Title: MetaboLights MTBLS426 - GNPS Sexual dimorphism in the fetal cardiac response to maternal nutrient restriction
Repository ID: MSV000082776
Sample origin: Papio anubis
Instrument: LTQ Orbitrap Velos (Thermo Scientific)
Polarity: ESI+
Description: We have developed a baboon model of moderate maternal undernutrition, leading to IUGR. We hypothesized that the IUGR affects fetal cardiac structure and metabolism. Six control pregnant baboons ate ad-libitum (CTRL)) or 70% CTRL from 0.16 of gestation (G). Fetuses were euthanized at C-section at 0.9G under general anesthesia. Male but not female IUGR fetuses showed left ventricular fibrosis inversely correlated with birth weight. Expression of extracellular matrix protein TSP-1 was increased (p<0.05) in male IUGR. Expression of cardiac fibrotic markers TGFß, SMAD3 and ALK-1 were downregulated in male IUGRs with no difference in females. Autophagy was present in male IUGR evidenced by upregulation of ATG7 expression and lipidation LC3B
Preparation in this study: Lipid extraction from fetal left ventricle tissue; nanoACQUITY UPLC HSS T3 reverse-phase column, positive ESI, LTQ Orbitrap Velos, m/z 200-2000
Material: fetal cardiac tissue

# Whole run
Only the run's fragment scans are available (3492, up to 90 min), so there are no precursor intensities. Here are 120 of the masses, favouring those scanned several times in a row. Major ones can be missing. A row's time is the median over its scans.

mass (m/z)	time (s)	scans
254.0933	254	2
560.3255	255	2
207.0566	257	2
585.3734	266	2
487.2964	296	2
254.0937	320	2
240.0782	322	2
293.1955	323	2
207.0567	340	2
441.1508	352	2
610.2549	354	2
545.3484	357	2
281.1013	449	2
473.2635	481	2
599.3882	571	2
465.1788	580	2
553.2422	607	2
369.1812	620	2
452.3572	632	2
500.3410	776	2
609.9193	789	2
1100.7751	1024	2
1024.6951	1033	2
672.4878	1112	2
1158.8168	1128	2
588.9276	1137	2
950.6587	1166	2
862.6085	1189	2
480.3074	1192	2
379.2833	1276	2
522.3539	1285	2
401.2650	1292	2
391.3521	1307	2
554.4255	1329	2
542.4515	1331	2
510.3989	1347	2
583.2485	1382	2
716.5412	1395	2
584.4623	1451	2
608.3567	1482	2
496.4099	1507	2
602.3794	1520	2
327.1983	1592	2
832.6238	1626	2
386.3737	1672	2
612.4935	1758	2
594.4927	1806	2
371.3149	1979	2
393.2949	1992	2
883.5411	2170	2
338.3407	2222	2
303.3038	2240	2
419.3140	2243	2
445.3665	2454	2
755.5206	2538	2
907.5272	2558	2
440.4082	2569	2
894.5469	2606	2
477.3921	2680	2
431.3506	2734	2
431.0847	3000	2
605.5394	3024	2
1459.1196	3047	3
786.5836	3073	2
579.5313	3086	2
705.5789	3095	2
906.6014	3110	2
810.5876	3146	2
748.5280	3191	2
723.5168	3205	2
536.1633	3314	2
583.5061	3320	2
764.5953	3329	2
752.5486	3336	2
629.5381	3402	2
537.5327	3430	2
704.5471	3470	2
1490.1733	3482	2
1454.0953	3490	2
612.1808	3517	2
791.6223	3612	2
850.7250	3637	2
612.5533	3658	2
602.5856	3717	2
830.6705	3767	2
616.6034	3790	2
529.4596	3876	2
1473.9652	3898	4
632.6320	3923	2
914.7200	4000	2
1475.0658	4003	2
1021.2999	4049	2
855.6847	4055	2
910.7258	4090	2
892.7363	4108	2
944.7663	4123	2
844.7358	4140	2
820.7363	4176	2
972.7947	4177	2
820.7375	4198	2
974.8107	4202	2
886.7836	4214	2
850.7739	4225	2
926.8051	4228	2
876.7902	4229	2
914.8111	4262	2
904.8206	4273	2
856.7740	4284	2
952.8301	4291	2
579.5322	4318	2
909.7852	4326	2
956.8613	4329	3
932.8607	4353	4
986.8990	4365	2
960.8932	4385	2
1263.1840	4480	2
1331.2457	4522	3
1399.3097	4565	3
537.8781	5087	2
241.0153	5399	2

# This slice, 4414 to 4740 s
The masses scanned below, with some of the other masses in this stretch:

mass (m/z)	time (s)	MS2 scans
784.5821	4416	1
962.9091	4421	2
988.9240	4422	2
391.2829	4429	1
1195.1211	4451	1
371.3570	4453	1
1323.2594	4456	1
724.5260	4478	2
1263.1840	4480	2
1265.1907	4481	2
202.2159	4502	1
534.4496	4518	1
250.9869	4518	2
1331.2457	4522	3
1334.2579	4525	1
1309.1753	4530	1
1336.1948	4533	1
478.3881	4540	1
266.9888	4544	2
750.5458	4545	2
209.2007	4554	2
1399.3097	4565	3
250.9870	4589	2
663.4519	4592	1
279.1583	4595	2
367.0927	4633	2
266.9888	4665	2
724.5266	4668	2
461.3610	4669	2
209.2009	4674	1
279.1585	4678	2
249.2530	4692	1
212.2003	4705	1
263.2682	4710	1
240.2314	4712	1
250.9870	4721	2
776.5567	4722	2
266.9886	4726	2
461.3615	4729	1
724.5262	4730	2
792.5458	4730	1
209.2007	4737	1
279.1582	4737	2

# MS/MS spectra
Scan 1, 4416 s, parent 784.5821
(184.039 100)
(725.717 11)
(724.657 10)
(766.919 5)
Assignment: A weak lead: PC 36:3, C44H82NO8P, [M+H]+. A better scan would help confirm this.
Peak formulas, by exact mass: 184.039 C11H6NO2+

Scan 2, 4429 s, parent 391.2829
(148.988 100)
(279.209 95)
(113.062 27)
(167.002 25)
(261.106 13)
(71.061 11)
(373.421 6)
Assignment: Ion formula probably C24H39O4+. Much of the strong signal is not assigned to this ion.

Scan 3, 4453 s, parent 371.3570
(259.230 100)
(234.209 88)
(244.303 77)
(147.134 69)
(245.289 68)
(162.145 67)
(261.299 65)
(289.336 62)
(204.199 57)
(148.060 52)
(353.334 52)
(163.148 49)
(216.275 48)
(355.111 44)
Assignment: Low-mass fragments fit 163.148 C12H19+. No formula scored well. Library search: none.

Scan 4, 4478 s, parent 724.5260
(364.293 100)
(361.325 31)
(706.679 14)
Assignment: The ion is C41H75NO7P+. A better scan would help confirm this. Much of the strong signal is not assigned to this ion.

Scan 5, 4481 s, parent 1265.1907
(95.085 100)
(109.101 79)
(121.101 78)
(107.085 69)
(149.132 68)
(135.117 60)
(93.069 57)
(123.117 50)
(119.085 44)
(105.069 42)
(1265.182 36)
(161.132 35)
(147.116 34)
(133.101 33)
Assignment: Low-mass fragments fit 161.132 C12H17+, 149.132 C11H17+, 147.116 C11H15+, 135.117 C10H15+, 133.101 C10H13+, 123.117 C9H15+, 121.101 C9H13+, 119.085 C9H11+, 109.101 C8H13+, 107.085 C8H11+, 105.069 C8H9+, 95.085 C7H11+, 93.069 C7H9+. No formula scored well. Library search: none.

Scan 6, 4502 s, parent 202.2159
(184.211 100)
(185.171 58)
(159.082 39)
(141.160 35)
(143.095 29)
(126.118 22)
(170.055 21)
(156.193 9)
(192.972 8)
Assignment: Ion formula probably C12H28NO+. Much of the strong signal is not assigned to this ion.

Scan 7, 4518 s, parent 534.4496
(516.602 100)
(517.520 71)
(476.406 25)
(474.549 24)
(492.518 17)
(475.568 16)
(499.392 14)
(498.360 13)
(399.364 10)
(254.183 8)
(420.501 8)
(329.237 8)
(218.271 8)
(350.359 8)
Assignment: Ion formula probably C33H60NO4+. Much of the strong signal is not assigned to this ion.

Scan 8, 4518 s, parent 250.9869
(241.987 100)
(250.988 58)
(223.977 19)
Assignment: Likely inorganic or metal-containing ion.

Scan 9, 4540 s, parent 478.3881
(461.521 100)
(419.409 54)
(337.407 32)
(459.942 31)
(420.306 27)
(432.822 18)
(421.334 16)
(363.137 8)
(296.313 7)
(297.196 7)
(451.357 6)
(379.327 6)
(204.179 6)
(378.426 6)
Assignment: Ion formula probably C29H52NO4+. Much of the strong signal is not assigned to this ion.

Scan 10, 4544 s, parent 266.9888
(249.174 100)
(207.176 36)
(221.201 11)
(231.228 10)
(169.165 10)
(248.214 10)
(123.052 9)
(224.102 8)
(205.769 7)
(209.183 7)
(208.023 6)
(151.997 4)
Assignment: Likely inorganic or metal-containing ion. A better scan would help confirm this.

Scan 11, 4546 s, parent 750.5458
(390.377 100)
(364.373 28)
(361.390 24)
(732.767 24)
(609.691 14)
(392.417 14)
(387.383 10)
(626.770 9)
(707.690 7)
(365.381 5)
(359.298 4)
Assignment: The ion is C43H77NO7P+. A better scan would help confirm this. Much of the strong signal is not assigned to this ion.

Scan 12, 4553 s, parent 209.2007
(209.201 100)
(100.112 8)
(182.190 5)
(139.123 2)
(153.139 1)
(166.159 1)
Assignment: Likely formula C13H24N2 ([M+H]+, ion C13H25N2+).
Peak formulas, by exact mass: 209.201 C13H25N2+ precursor; 182.190 C12H24N+ (HCN lost); 166.159 C11H20N+ (C2H5N lost); 153.139 C9H17N2+ (C4H8 lost); 139.123 C8H15N2+ (C5H10 lost); 100.112 C6H14N+

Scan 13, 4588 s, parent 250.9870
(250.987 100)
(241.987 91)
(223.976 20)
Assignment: Likely inorganic or metal-containing ion.

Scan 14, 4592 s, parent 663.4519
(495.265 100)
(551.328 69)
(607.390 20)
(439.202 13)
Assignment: Likely Tris(2,4-di-tert-butylphenyl)phosphate, CC(C)(C)c1ccc(OP(=O)(Oc2ccc(C(C)(C)C)cc2C(C)(C)C)Oc2ccc(C(C)(C)C)cc2C(C)(C)C)c(C(C)(C)C)c1 (C42H63O4P, [M+H]+). Likely class: Organic phosphoric acids and derivatives.
Structure candidates for C42H63O4P [M+H]+, most likely first: Tris(2,4-di-tert-butylphenyl)phosphate, CC(C)(C)c1ccc(OP(=O)(Oc2ccc(C(C)(C)C)cc2C(C)(C)C)Oc2ccc(C(C)(C)C)cc2C(C)(C)C)c(C(C)(C)C)c1: 0.80; tris(3,5-ditert-butylphenyl) phosphate, CC(C)(C)c1cc(OP(=O)(Oc2cc(C(C)(C)C)cc(C(C)(C)C)c2)Oc2cc(C(C)(C)C)cc(C(C)(C)C)c2)cc(C(C)(C)C)c1: 0.04; not listed: 0.16
Peak formulas, by exact mass: 607.390 C38H56O4P+ (C4H8 lost); 551.328 C34H48O4P+; 495.265 C30H40O4P+; 439.202 C26H32O4P+

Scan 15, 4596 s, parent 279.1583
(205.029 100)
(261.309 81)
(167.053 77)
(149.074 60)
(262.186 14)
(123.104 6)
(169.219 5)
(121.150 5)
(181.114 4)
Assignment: The ion is C16H23O4+. A better scan would help confirm this. Much of the strong signal is not assigned to this ion.

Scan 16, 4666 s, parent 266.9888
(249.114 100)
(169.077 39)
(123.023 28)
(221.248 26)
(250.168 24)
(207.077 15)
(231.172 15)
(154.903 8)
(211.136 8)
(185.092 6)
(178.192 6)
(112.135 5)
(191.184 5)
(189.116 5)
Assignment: Likely inorganic or metal-containing ion. A better scan would help confirm this.

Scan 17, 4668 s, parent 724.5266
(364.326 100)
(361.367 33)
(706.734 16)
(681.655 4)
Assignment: The ion is C41H75NO7P+. Likely class: Glycerophospholipids. A better scan would help confirm this.

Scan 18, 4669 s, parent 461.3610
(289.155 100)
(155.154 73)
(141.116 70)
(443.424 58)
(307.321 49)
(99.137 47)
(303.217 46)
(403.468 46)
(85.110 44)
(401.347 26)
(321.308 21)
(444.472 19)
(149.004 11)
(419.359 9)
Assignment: The ion is C29H49O4+. A better scan would help confirm this. Much of the strong signal is not assigned to this ion.

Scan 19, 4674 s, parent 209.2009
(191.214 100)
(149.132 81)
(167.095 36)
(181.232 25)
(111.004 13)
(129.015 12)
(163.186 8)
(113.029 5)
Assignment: Ion formula probably C13H25N2+. A better scan would help confirm this. Much of the strong signal is not assigned to this ion.

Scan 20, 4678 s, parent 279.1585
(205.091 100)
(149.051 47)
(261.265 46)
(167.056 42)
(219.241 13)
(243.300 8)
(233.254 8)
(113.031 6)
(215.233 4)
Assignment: Ion formula probably C16H23O4+. A better scan would help confirm this. Much of the strong signal is not assigned to this ion.

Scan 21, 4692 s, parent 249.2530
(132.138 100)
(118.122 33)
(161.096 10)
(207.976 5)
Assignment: Low-mass fragments fit 132.138 C7H18NO+, 118.122 C6H16NO+. No formula scored well. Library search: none.

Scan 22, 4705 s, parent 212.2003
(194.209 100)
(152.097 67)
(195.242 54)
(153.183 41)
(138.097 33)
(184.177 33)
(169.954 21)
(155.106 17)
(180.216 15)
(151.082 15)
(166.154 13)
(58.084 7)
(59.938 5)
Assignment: Ion formula probably C13H26NO+. Much of the strong signal is not assigned to this ion.

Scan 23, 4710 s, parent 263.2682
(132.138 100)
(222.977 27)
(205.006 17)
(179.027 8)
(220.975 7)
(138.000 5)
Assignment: Ion formula probably C14H35N2O2+.
Peak formulas, by exact mass: 132.138 C7H18NO+

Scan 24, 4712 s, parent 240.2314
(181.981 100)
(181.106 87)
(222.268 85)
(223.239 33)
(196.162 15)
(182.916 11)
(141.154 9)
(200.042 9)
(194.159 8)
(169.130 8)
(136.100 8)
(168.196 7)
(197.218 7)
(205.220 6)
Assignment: Ion formula probably C15H30NO+. Much of the strong signal is not assigned to this ion.

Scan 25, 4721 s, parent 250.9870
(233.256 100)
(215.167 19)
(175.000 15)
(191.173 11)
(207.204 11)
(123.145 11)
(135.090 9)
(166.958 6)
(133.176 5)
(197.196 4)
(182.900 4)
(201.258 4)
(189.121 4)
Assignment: Likely inorganic or metal-containing ion. A better scan would help confirm this.

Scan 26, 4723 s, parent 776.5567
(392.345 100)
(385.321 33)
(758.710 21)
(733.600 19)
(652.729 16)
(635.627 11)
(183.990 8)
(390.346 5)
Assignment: The ion is C45H79NO7P+. Likely class: Glycerophospholipids. A better scan would help confirm this.

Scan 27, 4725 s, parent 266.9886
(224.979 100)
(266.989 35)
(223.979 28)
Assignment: Likely inorganic or metal-containing ion.

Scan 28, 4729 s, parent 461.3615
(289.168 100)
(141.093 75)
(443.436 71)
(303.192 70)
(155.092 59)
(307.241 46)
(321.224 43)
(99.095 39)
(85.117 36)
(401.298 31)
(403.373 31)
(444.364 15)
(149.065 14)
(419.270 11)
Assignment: Ion formula probably C29H49O4+. A better scan would help confirm this. Much of the strong signal is not assigned to this ion.

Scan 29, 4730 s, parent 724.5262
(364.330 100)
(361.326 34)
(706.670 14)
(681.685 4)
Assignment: The ion is C41H75NO7P+. A better scan would help confirm this. Much of the strong signal is not assigned to this ion.

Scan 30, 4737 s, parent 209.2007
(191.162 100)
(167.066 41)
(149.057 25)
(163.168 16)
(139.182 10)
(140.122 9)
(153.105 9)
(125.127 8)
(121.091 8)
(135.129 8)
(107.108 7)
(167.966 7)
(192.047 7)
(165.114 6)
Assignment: The ion is C13H25N2+. A better scan would help confirm this. Much of the strong signal is not assigned to this ion.

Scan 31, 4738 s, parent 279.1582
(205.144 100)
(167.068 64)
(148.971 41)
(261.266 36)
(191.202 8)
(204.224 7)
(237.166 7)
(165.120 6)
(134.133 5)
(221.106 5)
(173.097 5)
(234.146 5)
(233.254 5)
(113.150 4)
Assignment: Ion formula probably C16H23O4+. Much of the strong signal is not assigned to this ion.

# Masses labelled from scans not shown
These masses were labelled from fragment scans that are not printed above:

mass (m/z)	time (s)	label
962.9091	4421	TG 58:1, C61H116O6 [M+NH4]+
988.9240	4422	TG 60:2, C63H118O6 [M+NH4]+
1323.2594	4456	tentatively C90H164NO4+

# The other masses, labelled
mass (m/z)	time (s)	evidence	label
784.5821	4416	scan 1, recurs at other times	tentatively PC 36:3, C44H82NO8P [M+H]+ (perhaps background, or a peak's tail)
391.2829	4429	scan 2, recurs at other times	tentatively C24H39O4+ (the spectrum may be mixed) (perhaps background, or a peak's tail)
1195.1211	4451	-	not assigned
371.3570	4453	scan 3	not assigned
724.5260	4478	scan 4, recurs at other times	probably C41H75NO7P+ (the spectrum may be mixed) (perhaps background, or a peak's tail)
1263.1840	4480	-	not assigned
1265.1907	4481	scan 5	not assigned
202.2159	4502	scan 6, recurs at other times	tentatively C12H28NO+ (the spectrum may be mixed) (perhaps background, or a peak's tail)
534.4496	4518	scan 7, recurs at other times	tentatively C33H60NO4+ (the spectrum may be mixed) (perhaps background, or a peak's tail)
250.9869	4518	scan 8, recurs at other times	probably an inorganic or metal-containing ion (perhaps background, or a peak's tail)
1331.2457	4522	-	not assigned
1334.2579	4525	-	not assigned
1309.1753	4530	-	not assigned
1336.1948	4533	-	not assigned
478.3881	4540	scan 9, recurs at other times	tentatively C29H52NO4+ (the spectrum may be mixed) (perhaps background, or a peak's tail)
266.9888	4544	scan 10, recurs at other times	probably an inorganic or metal-containing ion (perhaps background, or a peak's tail)
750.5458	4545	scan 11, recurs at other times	probably C43H77NO7P+ (the spectrum may be mixed) (perhaps background, or a peak's tail)
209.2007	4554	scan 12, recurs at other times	probably C13H24N2 [M+H]+ (perhaps background, or a peak's tail)
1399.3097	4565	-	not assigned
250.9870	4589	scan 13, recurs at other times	probably an inorganic or metal-containing ion (perhaps background, or a peak's tail)
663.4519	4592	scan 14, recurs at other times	likely Tris(2,4-di-tert-butylphenyl)phosphate, C42H63O4P [M+H]+, usually a lab contaminant (perhaps background, or a peak's tail)
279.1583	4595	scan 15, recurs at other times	probably C16H23O4+ (the spectrum may be mixed) (perhaps background, or a peak's tail)
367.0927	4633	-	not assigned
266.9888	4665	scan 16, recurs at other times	probably an inorganic or metal-containing ion (perhaps background, or a peak's tail)
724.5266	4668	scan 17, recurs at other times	probably C41H75NO7P+ (perhaps background, or a peak's tail)
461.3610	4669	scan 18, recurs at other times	probably C29H49O4+ (the spectrum may be mixed) (perhaps background, or a peak's tail)
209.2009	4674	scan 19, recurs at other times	tentatively C13H25N2+ (the spectrum may be mixed) (perhaps background, or a peak's tail)
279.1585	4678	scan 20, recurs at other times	tentatively C16H23O4+ (the spectrum may be mixed) (perhaps background, or a peak's tail)
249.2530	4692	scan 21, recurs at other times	not assigned (perhaps background, or a peak's tail)
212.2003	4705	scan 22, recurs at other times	tentatively C13H26NO+ (the spectrum may be mixed) (perhaps background, or a peak's tail)
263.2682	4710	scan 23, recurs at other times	tentatively C14H35N2O2+ (perhaps background, or a peak's tail)
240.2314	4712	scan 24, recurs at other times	tentatively C15H30NO+ (the spectrum may be mixed) (perhaps background, or a peak's tail)
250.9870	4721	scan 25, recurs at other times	probably an inorganic or metal-containing ion (perhaps background, or a peak's tail)
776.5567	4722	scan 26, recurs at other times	probably C45H79NO7P+ (perhaps background, or a peak's tail)
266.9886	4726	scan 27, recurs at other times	probably an inorganic or metal-containing ion (perhaps background, or a peak's tail)
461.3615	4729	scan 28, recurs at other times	tentatively C29H49O4+ (the spectrum may be mixed) (perhaps background, or a peak's tail)
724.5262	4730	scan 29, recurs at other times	probably C41H75NO7P+ (the spectrum may be mixed) (perhaps background, or a peak's tail)
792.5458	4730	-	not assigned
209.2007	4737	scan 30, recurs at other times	probably C13H25N2+ (the spectrum may be mixed) (perhaps background, or a peak's tail)
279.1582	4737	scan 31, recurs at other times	tentatively C16H23O4+ (the spectrum may be mixed) (perhaps background, or a peak's tail)